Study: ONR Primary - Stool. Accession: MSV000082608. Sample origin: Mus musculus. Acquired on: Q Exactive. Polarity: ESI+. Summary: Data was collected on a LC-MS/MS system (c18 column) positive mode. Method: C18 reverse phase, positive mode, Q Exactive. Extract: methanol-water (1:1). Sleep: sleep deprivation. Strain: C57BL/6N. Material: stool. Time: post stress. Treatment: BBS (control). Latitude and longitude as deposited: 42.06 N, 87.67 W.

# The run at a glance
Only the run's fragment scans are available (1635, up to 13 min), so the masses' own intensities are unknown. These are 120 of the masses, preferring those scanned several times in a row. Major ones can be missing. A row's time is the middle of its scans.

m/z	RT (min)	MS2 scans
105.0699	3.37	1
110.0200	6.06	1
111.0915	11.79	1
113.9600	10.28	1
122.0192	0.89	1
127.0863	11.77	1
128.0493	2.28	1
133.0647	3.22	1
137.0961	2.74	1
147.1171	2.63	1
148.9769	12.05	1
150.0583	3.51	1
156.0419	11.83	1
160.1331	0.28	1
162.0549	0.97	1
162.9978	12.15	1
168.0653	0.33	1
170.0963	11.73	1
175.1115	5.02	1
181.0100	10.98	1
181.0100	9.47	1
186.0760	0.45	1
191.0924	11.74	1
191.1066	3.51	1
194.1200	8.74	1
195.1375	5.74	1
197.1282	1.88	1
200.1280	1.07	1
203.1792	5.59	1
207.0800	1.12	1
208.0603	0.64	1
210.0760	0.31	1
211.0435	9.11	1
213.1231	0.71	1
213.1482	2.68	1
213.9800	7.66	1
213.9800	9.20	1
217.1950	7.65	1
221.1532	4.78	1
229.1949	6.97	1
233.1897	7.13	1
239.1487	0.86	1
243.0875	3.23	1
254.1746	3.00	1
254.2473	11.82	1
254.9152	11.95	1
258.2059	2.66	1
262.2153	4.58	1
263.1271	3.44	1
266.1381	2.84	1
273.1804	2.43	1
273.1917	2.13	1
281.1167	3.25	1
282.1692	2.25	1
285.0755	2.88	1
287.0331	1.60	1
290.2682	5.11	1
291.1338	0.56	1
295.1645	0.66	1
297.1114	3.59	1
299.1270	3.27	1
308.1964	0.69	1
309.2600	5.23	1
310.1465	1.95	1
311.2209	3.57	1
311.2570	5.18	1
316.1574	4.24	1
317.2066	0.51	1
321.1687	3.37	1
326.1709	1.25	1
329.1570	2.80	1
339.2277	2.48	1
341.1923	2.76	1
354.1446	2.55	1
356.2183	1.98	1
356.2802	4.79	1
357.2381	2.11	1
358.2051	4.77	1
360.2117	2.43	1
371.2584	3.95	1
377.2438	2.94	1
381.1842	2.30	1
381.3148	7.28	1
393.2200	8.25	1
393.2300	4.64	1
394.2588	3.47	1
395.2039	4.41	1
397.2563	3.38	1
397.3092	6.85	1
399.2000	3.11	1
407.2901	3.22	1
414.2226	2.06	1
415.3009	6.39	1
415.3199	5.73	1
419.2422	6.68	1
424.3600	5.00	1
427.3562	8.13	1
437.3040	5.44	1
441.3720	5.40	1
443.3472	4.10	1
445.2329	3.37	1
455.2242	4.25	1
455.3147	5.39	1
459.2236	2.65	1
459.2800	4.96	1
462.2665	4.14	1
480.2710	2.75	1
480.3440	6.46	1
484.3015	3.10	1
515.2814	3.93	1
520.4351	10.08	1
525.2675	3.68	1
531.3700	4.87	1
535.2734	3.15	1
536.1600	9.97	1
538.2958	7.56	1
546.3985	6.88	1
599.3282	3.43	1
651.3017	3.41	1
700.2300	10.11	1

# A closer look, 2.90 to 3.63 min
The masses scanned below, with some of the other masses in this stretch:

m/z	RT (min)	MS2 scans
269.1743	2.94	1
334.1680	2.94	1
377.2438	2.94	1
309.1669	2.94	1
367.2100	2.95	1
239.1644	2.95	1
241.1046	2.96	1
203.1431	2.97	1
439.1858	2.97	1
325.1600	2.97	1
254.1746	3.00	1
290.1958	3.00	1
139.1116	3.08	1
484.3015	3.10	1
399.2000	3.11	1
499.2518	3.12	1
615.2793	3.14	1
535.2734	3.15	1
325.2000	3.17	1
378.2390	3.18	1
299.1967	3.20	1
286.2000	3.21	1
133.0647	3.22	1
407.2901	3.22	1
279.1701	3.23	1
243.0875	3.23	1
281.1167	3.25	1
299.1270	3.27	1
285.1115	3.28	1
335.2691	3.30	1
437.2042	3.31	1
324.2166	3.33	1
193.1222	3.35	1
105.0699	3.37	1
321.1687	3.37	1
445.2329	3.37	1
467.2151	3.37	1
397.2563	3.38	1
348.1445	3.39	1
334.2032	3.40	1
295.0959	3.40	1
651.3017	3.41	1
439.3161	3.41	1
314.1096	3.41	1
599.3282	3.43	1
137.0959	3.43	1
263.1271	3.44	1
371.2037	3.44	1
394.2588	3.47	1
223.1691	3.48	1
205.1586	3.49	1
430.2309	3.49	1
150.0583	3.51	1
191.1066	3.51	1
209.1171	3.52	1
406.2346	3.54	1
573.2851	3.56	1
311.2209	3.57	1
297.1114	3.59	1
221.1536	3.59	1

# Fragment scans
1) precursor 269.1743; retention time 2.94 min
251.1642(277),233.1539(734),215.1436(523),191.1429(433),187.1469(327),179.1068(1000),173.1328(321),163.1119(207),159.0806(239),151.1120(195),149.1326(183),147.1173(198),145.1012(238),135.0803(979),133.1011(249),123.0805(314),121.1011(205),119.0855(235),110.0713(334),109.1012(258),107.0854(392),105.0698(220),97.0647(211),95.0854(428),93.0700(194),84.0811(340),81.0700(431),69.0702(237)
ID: Losses from the precursor: H2O to 251.1642, 2 H2O to 233.1539, 3 H2O to 215.1436. Fragments with one fitting formula: 163.1119 C11H15O+, 151.1120 C10H15O+, 149.1326 C11H17+, 147.1173 C11H15+, 135.0803 C9H11O+, 133.1011 C10H13+, 123.0805 C8H11O+, 121.1011 C9H13+, 119.0855 C9H11+, 110.0713 C5H8N3+, 109.1012 C8H13+, 107.0854 C8H11+, 105.0698 C8H9+, 97.0647 C6H9O+, 95.0854 C7H11+, 93.0700 C7H9+, 84.0811 C5H10N+, 81.0700 C6H9+, 69.0702 C5H9+. Commonly read as 110.0713 (histidine immonium), 84.0811 (lysine or pipecolate immonium), though other structures fit.

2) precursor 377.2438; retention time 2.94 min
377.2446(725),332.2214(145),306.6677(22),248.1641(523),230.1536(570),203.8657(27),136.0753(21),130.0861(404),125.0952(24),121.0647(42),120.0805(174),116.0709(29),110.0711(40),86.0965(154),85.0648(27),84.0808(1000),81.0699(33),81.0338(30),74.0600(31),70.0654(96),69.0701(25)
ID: Fragments with one fitting formula: 130.0861 C6H12NO2+, 120.0805 C8H10N+, 86.0965 C5H12N+, 84.0808 C5H10N+, 70.0654 C4H8N+. Commonly read as 120.0805 (phenylalanine immonium), 86.0965 (leucine or isoleucine immonium), 84.0808 (lysine or pipecolate immonium), though other structures fit. Candidate ion formulas, none certain: C21H33N2O4+, score 0.30. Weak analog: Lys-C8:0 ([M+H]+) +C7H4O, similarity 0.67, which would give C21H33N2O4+.

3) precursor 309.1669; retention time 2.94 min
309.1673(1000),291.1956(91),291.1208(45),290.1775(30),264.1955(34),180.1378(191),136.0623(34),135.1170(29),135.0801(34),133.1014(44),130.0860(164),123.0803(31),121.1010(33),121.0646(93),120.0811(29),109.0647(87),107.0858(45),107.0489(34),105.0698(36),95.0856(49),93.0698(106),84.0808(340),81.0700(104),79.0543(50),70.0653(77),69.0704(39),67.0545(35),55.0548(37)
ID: Fragments with one fitting formula: 135.1170 C10H15+, 133.1014 C10H13+, 130.0860 C6H12NO2+, 123.0803 C8H11O+, 121.1010 C9H13+, 109.0647 C7H9O+, 107.0858 C8H11+, 107.0489 C7H7O+, 105.0698 C8H9+, 95.0856 C7H11+, 93.0698 C7H9+, 84.0808 C5H10N+, 81.0700 C6H9+, 79.0543 C6H7+, 70.0653 C4H8N+, 69.0704 C5H9+, 67.0545 C5H7+, 55.0548 C4H7+. Commonly read as 84.0808 (lysine or pipecolate immonium), 70.0653 (proline immonium), though other structures fit.

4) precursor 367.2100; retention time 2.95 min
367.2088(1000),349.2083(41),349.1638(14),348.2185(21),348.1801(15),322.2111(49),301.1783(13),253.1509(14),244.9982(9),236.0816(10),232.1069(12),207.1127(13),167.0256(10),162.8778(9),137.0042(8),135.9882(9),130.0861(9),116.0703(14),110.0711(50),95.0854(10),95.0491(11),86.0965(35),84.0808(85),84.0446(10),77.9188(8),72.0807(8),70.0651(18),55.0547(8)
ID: Fragments with one fitting formula: 130.0861 C6H12NO2+, 116.0703 C5H10NO2+, 110.0711 C5H8N3+, 95.0854 C7H11+, 95.0491 C6H7O+, 86.0965 C5H12N+, 84.0808 C5H10N+, 84.0446 C4H6NO+, 72.0807 C4H10N+, 70.0651 C4H8N+, 55.0547 C4H7+. Commonly read as 110.0711 (histidine immonium), 86.0965 (leucine or isoleucine immonium), 84.0808 (lysine or pipecolate immonium), though other structures fit.

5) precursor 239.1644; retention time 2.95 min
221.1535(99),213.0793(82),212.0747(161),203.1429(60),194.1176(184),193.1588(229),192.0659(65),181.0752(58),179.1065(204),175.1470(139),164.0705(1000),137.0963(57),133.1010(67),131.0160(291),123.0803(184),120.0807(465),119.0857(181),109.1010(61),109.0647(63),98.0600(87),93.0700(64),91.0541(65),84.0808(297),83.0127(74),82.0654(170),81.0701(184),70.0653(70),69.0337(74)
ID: Losses from the precursor: CH2O2 to 193.1588. Fragments with one fitting formula: 137.0963 C9H13O+, 133.1010 C10H13+, 123.0803 C8H11O+, 119.0857 C9H11+, 109.1010 C8H13+, 109.0647 C7H9O+, 93.0700 C7H9+, 91.0541 C7H7+, 83.0127 C4H3O2+, 81.0701 C6H9+, 69.0337 C4H5O+.

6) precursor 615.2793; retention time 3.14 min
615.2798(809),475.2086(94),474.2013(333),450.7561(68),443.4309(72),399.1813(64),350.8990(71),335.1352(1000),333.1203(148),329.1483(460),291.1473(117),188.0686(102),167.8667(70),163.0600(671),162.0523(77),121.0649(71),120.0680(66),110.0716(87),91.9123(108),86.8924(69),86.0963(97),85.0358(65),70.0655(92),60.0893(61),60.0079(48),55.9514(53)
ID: Ion C32H40N4NaO7+, likely [M+Na]+ of C32H40N4O7; structure open. Estimated probability 0.81. Class: Tetrapyrroles and derivatives. This ion alone may not settle the call.
Assigned peaks:
  m/z 615.2798 C32H40N4NaO7+ precursor
  m/z 475.2086 C27H32NaO6+
  m/z 291.1473 C17H20N2NaO+
  m/z 188.0686 C9H11NNaO2+
  m/z 163.0600 C6H11O5+
  m/z 162.0523 C7H9NNaO2+
  m/z 121.0649 C8H9O+
  m/z 110.0716 C5H8N3+
  m/z 86.0963 C5H12N+
  m/z 70.0655 C4H8N+
  m/z 60.0079 CH2NO2+

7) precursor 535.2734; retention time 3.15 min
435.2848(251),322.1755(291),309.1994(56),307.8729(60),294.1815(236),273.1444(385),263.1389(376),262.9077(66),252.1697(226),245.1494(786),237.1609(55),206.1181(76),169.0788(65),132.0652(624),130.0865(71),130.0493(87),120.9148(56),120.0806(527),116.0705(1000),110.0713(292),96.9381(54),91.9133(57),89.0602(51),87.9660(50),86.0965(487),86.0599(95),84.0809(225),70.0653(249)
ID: Ion C26H39N4O8+, likely [M+H]+ of C26H38N4O8; structure open. Estimated probability 0.90.
Assigned peaks:
  m/z 435.2848 C24H39N2O5+
  m/z 322.1755 C16H24N3O4+
  m/z 294.1815 C15H24N3O3+
  m/z 273.1444 C12H21N2O5+
  m/z 263.1389 C14H19N2O3+
  m/z 252.1697 C13H22N3O2+
  m/z 245.1494 C11H21N2O4+
  m/z 206.1181 C12H16NO2+
  m/z 132.0652 C5H10NO3+
  m/z 130.0865 C6H12NO2+
  m/z 130.0493 C5H8NO3+
  m/z 120.0806 C8H10N+
  m/z 116.0705 C5H10NO2+
  m/z 110.0713 C5H8N3+
  m/z 89.0602 C4H9O2+
  m/z 86.0965 C5H12N+
  m/z 86.0599 C4H8NO+
  m/z 84.0809 C5H10N+
  m/z 70.0653 C4H8N+

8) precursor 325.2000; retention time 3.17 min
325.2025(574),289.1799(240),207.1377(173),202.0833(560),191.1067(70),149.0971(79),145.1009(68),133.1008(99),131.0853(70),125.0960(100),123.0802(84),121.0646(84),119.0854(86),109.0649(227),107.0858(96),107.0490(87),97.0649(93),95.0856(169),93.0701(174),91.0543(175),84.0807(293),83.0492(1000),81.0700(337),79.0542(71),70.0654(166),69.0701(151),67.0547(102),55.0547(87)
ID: Formula only (level 4): ion C18H29O5+; adduct uncertain.
Assigned peaks:
  m/z 325.2025 C18H29O5+ precursor
  m/z 289.1799 C18H25O3+
  m/z 207.1377 C13H19O2+
  m/z 191.1067 C12H15O2+
  m/z 145.1009 C11H13+
  m/z 133.1008 C10H13+
  m/z 131.0853 C10H11+
  m/z 125.0960 C8H13O+
  m/z 123.0802 C8H11O+
  m/z 121.0646 C8H9O+
  m/z 119.0854 C9H11+
  m/z 109.0649 C7H9O+
  m/z 107.0858 C8H11+
  m/z 107.0490 C7H7O+
  m/z 97.0649 C6H9O+
  m/z 95.0856 C7H11+
  m/z 93.0701 C7H9+
  m/z 91.0543 C7H7+
  m/z 83.0492 C5H7O+
  m/z 81.0700 C6H9+
  m/z 79.0542 C6H7+
  m/z 69.0701 C5H9+
  m/z 67.0547 C5H7+
  m/z 55.0547 C4H7+

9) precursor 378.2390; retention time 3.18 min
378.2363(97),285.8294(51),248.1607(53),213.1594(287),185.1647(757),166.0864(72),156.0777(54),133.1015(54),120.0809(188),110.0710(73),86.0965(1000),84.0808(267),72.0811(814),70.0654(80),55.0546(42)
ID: Ion C20H32N3O4+, likely [M+H]+ of C20H31N3O4; structure open. Estimated probability 0.98.
Assigned peaks:
  m/z 378.2363 C20H32N3O4+ precursor
  m/z 248.1607 C10H22N3O4+
  m/z 213.1594 C11H21N2O2+
  m/z 185.1647 C10H21N2O+
  m/z 166.0864 C9H12NO2+
  m/z 133.1015 C10H13+
  m/z 120.0809 C8H10N+
  m/z 110.0710 C5H8N3+
  m/z 86.0965 C5H12N+
  m/z 84.0808 C5H10N+
  m/z 72.0811 C4H10N+
  m/z 70.0654 C4H8N+
  m/z 55.0546 C4H7+
Structure candidates for C20H31N3O4 [M+H]+, most likely first:
  0.44 Ile-Val-Phe, CCC(C)C(N)C(=O)NC(C(=O)NC(Cc1ccccc1)C(=O)O)C(C)C
  0.04 Leu-Val-Phe, CC(C)CC(N)C(=O)NC(C(=O)NC(Cc1ccccc1)C(=O)O)C(C)C
  0.03 Val-Ile-Phe, CCC(C)C(NC(=O)C(N)C(C)C)C(=O)NC(Cc1ccccc1)C(=O)O
  0.49 not listed

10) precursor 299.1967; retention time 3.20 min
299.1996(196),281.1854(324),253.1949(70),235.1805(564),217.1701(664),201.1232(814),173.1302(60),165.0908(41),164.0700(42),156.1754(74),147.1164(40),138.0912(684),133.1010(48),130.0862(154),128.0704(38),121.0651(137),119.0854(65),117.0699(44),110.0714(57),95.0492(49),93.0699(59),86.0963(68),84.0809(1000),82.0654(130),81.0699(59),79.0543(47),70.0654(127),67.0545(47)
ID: Best ion formula, uncertain: C15H27N2O4+. Estimated probability 0.71.
Assigned peaks:
  m/z 299.1996 C15H27N2O4+ precursor
  m/z 281.1854 C15H25N2O3+
  m/z 235.1805 C14H23N2O+
  m/z 217.1701 C14H21N2+
  m/z 201.1232 C9H17N2O3+
  m/z 165.0908 C10H13O2+
  m/z 164.0700 C9H10NO2+
  m/z 156.1754 C10H22N+
  m/z 138.0912 C8H12NO+
  m/z 133.1010 C10H13+
  m/z 130.0862 C6H12NO2+
  m/z 121.0651 C8H9O+
  m/z 119.0854 C9H11+
  m/z 117.0699 C9H9+
  m/z 95.0492 C6H7O+
  m/z 93.0699 C7H9+
  m/z 86.0963 C5H12N+
  m/z 84.0809 C5H10N+
  m/z 82.0654 C5H8N+
  m/z 81.0699 C6H9+
  m/z 79.0543 C6H7+
  m/z 70.0654 C4H8N+
  m/z 67.0545 C5H7+

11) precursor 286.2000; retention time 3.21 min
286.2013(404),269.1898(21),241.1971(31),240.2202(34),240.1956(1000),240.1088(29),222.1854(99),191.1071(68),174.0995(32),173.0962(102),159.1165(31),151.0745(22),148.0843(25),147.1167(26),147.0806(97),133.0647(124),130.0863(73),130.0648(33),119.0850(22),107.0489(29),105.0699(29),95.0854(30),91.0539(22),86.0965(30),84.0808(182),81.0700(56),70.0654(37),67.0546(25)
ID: Best ion formula, uncertain: C15H28NO4+. Estimated probability 0.77.
Assigned peaks:
  m/z 286.2013 C15H28NO4+ precursor
  m/z 240.1956 C14H26NO2+
  m/z 222.1854 C14H24NO+
  m/z 191.1071 C12H15O2+
  m/z 173.0962 C12H13O+
  m/z 147.0806 C10H11O+
  m/z 133.0647 C9H9O+
  m/z 130.0863 C6H12NO2+
  m/z 84.0808 C5H10N+
  m/z 81.0700 C6H9+

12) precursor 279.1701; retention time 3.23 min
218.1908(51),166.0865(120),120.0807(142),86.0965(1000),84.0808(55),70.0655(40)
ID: Level 3: C15H22N2O3 | [M+H]+ | H-Leu-Phe-OH or isomer | CC(C)CC(N)C(=O)NC(Cc1ccccc1)C(=O)O.
Assigned peaks:
  m/z 166.0865 C9H12NO2+
  m/z 120.0807 C8H10N+
  m/z 86.0965 C5H12N+

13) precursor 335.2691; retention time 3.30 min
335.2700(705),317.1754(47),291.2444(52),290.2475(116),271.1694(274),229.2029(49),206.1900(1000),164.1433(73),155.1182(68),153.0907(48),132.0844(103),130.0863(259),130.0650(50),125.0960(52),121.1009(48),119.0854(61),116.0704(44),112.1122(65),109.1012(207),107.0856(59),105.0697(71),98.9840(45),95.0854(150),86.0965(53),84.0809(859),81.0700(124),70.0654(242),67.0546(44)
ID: Composition C20H35N2O2+; not identified further. Estimated probability 0.92.
Assigned peaks:
  m/z 335.2700 C20H35N2O2+ precursor
  m/z 290.2475 C19H32NO+
  m/z 206.1900 C14H24N+
  m/z 164.1433 C11H18N+
  m/z 155.1182 C8H15N2O+
  m/z 153.0907 C9H13O2+
  m/z 130.0863 C6H12NO2+
  m/z 130.0650 C9H8N+
  m/z 125.0960 C8H13O+
  m/z 121.1009 C9H13+
  m/z 119.0854 C9H11+
  m/z 116.0704 C5H10NO2+
  m/z 112.1122 C7H14N+
  m/z 109.1012 C8H13+
  m/z 107.0856 C8H11+
  m/z 105.0697 C8H9+
  m/z 95.0854 C7H11+
  m/z 86.0965 C5H12N+
  m/z 84.0809 C5H10N+
  m/z 81.0700 C6H9+
  m/z 70.0654 C4H8N+
  m/z 67.0546 C5H7+

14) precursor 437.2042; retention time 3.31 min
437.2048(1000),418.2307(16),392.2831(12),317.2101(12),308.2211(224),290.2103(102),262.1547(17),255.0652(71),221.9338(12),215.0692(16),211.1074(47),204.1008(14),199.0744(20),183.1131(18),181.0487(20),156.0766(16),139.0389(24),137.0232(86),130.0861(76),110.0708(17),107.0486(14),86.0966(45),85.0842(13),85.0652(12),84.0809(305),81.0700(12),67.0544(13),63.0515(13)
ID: Ion C23H30N2NaO5+, likely [M+Na]+ of C23H30N2O5; structure open. Estimated probability 0.93. Class: Phenols. This ion alone may not settle the call.
Assigned peaks:
  m/z 437.2048 C23H30N2NaO5+ precursor
  m/z 290.2103 C18H28NO2+
  m/z 255.0652 C15H11O4+
  m/z 215.0692 C13H11O3+
  m/z 211.1074 C10H15N2O3+
  m/z 204.1008 C12H14NO2+
  m/z 199.0744 C13H11O2+
  m/z 183.1131 C9H15N2O2+
  m/z 181.0487 C9H9O4+
  m/z 139.0389 C7H7O3+
  m/z 137.0232 C7H5O3+
  m/z 130.0861 C6H12NO2+
  m/z 107.0486 C7H7O+
  m/z 86.0966 C5H12N+
  m/z 84.0809 C5H10N+
  m/z 81.0700 C6H9+
  m/z 67.0544 C5H7+

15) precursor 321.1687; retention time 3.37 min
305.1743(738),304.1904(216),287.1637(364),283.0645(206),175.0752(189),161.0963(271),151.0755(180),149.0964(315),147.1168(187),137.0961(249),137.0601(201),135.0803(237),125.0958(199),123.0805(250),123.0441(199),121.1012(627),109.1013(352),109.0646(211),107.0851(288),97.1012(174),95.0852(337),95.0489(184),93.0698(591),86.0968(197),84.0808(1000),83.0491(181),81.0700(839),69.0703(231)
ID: Fragments with one fitting formula: 151.0755 C9H11O2+, 149.0964 C10H13O+, 147.1168 C11H15+, 137.0961 C9H13O+, 137.0601 C8H9O2+, 135.0803 C9H11O+, 125.0958 C8H13O+, 123.0805 C8H11O+, 123.0441 C7H7O2+, 121.1012 C9H13+, 109.1013 C8H13+, 109.0646 C7H9O+, 107.0851 C8H11+, 97.1012 C7H13+, 95.0852 C7H11+, 95.0489 C6H7O+, 93.0698 C7H9+, 86.0968 C5H12N+, 84.0808 C5H10N+, 83.0491 C5H7O+, 81.0700 C6H9+, 69.0703 C5H9+. Commonly read as 86.0968 (leucine or isoleucine immonium), 84.0808 (lysine or pipecolate immonium), though other structures fit.

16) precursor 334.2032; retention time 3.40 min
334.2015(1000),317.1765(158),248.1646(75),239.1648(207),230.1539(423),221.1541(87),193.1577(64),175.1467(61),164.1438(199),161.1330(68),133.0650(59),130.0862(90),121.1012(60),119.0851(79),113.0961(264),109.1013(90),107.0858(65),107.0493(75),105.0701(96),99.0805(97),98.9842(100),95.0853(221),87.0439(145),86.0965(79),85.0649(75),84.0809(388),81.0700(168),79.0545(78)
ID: Losses from the precursor: NH3 to 317.1765. Candidate ion formulas, none certain: C16H32NO4S+, score 0.85. Assuming C16H32NO4S+: peaks explained: 317.1765 C16H29O4S+, 248.1646 C15H22NO2+, 239.1648 C14H23O3+, 230.1539 C15H20NO+, 221.1541 C14H21O2+, 193.1577 C13H21O+, 164.1438 C11H18N+, 161.1330 C12H17+, 133.0650 C9H9O+, 130.0862 C6H12NO2+, 121.1012 C9H13+, 119.0851 C9H11+, 113.0961 C7H13O+, 109.1013 C8H13+, 107.0858 C8H11+, 107.0493 C7H7O+, 105.0701 C8H9+, 99.0805 C6H11O+, 95.0853 C7H11+, 87.0439 C4H7O2+, 86.0965 C5H12N+, 85.0649 C5H9O+, 84.0809 C5H10N+, 81.0700 C6H9+, 79.0545 C6H7+.

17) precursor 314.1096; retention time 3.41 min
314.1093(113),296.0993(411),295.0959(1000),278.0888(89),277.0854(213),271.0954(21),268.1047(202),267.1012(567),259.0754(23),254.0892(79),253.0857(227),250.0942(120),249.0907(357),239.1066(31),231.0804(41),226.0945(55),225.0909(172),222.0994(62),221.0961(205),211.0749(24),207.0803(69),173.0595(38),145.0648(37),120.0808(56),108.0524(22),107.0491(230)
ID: Best ion formula, uncertain: C18H17O5+. What was isolated is the M+1 isotope of that ion. Estimated probability 0.76.

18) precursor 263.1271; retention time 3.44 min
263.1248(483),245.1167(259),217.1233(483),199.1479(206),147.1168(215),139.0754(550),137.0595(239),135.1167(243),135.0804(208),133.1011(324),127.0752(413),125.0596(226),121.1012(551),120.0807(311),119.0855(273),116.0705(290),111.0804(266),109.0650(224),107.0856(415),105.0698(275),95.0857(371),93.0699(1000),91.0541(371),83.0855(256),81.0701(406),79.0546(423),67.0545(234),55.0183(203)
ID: Level 4: C15H19O4+.
Assigned peaks:
  m/z 263.1248 C15H19O4+ precursor
  m/z 245.1167 C15H17O3+
  m/z 147.1168 C11H15+
  m/z 139.0754 C8H11O2+
  m/z 137.0595 C8H9O2+
  m/z 135.1167 C10H15+
  m/z 135.0804 C9H11O+
  m/z 133.1011 C10H13+
  m/z 127.0752 C7H11O2+
  m/z 125.0596 C7H9O2+
  m/z 121.1012 C9H13+
  m/z 119.0855 C9H11+
  m/z 111.0804 C7H11O+
  m/z 109.0650 C7H9O+
  m/z 107.0856 C8H11+
  m/z 105.0698 C8H9+
  m/z 95.0857 C7H11+
  m/z 93.0699 C7H9+
  m/z 91.0541 C7H7+
  m/z 83.0855 C6H11+
  m/z 81.0701 C6H9+
  m/z 79.0546 C6H7+
  m/z 67.0545 C5H7+
  m/z 55.0183 C3H3O+

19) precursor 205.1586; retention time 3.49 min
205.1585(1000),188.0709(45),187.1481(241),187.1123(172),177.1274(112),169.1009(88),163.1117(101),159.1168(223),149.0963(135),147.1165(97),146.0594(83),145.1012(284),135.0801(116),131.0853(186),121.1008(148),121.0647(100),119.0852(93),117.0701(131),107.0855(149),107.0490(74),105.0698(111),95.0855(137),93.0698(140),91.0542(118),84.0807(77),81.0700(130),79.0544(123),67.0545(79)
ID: Losses from the precursor: H2O to 187.1481, C2H4 to 177.1274, C2H6O to 159.1168, C4H8 to 149.0963. Fragments with one fitting formula: 163.1117 C11H15O+, 159.1168 C12H15+, 149.0963 C10H13O+, 147.1165 C11H15+, 145.1012 C11H13+, 135.0801 C9H11O+, 131.0853 C10H11+, 121.1008 C9H13+, 121.0647 C8H9O+, 119.0852 C9H11+, 117.0701 C9H9+, 107.0855 C8H11+, 107.0490 C7H7O+, 105.0698 C8H9+, 95.0855 C7H11+, 93.0698 C7H9+, 91.0542 C7H7+, 81.0700 C6H9+, 79.0544 C6H7+, 67.0545 C5H7+. Commonly read as 91.0542 (benzyl or tropylium), though other structures fit.

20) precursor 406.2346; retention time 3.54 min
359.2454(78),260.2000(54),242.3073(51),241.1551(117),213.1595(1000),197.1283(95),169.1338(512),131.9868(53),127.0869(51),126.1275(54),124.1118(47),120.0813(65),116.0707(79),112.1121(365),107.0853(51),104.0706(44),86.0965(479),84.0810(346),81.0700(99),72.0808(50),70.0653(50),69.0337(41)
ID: Ion C21H32N3O5+, likely [M+H]+ of C21H31N3O5; structure open. Estimated probability 0.92.
Assigned peaks:
  m/z 260.2000 C17H26NO+
  m/z 241.1551 C12H21N2O3+
  m/z 213.1595 C11H21N2O2+
  m/z 197.1283 C10H17N2O2+
  m/z 169.1338 C9H17N2O+
  m/z 127.0869 C6H11N2O+
  m/z 126.1275 C8H16N+
  m/z 124.1118 C8H14N+
  m/z 120.0813 C8H10N+
  m/z 116.0707 C5H10NO2+
  m/z 112.1121 C7H14N+
  m/z 107.0853 C8H11+
  m/z 104.0706 C4H10NO2+
  m/z 86.0965 C5H12N+
  m/z 84.0810 C5H10N+
  m/z 81.0700 C6H9+
  m/z 72.0808 C4H10N+
  m/z 70.0653 C4H8N+
  m/z 69.0337 C4H5O+

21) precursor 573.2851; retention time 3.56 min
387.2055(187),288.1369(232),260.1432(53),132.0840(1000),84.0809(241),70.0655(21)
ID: Fragments with one fitting formula: 84.0809 C5H10N+. Commonly read as 84.0809 (lysine or pipecolate immonium), though other structures fit.

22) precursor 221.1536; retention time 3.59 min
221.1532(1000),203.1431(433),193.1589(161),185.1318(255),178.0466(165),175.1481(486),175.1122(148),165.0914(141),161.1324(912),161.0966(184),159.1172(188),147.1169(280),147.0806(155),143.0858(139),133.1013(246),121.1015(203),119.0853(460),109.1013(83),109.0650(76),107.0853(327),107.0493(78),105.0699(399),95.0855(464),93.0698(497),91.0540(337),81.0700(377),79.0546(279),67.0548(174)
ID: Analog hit: Walleminone | C=C1CC(O)C(O)C(C)C(=O)CC2C1CC2(C)C | [M+H-H2O]+ | delta -14.0157 | -CH2. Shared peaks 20, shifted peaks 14. Ion formula C14H21O2+. The link is tentative.
Assigned peaks:
  m/z 221.1532 C14H21O2+ precursor
  m/z 203.1431 C14H19O+
  m/z 185.1318 C14H17+
  m/z 175.1481 C13H19+
  m/z 175.1122 C12H15O+
  m/z 165.0914 C10H13O2+
  m/z 161.1324 C12H17+
  m/z 161.0966 C11H13O+
  m/z 159.1172 C12H15+
  m/z 147.1169 C11H15+
  m/z 147.0806 C10H11O+
  m/z 143.0858 C11H11+
  m/z 133.1013 C10H13+
  m/z 121.1015 C9H13+
  m/z 119.0853 C9H11+
  m/z 109.1013 C8H13+
  m/z 109.0650 C7H9O+
  m/z 107.0853 C8H11+
  m/z 107.0493 C7H7O+
  m/z 105.0699 C8H9+
  m/z 95.0855 C7H11+
  m/z 93.0698 C7H9+
  m/z 91.0540 C7H7+
  m/z 81.0700 C6H9+
  m/z 79.0546 C6H7+
  m/z 67.0548 C5H7+

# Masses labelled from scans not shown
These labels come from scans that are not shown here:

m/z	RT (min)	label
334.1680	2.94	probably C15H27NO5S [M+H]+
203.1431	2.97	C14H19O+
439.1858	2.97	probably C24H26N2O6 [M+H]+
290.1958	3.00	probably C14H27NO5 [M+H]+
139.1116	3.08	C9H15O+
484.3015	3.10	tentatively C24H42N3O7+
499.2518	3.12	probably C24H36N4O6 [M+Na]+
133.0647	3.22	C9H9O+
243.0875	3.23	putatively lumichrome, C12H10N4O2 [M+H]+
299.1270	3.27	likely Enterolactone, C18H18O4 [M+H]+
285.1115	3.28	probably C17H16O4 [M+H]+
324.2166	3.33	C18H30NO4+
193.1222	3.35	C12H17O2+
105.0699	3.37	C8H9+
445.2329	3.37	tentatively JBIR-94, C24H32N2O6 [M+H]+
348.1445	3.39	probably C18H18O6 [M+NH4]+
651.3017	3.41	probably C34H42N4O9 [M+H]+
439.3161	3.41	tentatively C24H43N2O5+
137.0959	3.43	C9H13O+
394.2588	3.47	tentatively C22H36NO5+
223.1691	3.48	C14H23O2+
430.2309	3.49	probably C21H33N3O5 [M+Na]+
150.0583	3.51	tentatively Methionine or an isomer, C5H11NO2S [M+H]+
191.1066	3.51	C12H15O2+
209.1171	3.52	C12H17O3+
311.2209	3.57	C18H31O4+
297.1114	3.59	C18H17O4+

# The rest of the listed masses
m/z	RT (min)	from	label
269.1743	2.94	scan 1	not assigned
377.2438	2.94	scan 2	not assigned
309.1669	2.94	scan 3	not assigned
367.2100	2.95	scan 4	not assigned
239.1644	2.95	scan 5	not assigned
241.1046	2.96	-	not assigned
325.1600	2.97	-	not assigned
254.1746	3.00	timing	probably [M+H-2H2O]+ of the molecule that gives 290.1958 (C14H27NO5)
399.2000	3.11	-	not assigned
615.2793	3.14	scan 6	probably C32H40N4O7 [M+Na]+
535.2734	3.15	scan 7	probably C26H38N4O8 [M+H]+
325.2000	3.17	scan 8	C18H29O5+
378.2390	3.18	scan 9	probably C20H31N3O4 [M+H]+
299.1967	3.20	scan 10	tentatively C15H27N2O4+
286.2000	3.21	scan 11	tentatively C15H28NO4+
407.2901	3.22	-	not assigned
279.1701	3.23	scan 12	tentatively H-Leu-Phe-OH or an isomer, C15H22N2O3 [M+H]+
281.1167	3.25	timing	probably [M+H-H2O]+ of the molecule that gives 299.1270 (likely Enterolactone)
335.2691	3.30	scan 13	C20H35N2O2+
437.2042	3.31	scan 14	probably C23H30N2O5 [M+Na]+
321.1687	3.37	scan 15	not assigned
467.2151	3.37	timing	probably [M+Na]+ of the molecule that gives 445.2329 (tentatively JBIR-94)
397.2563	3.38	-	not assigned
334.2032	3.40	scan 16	not assigned
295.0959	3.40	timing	probably [M+H-2H2O]+ of the molecule that gives 348.1445 (C18H18O6)
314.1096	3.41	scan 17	perhaps an isotope peak of C18H17O5+
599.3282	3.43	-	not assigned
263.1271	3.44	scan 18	C15H19O4+
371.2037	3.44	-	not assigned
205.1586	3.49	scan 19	not assigned
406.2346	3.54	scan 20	probably C21H31N3O5 [M+H]+
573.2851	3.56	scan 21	not assigned
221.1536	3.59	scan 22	C14H21O2+

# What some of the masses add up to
- At 3.00 min, 2 masses probably come from one molecule, C14H27NO5: 290.1958 [M+H]+ and 254.1746 [M+H-2H2O]+.
- At 3.27 min, 2 masses probably come from one molecule, likely Enterolactone (C18H18O4): 299.1270 [M+H]+ and 281.1167 [M+H-H2O]+.
- At 3.37 min, 2 masses probably come from one molecule, tentatively JBIR-94 (C24H32N2O6): 445.2329 [M+H]+ and 467.2151 [M+Na]+.
- At 3.39 min, 2 masses probably come from one molecule, C18H18O6: 348.1445 [M+NH4]+ and 295.0959 [M+H-2H2O]+.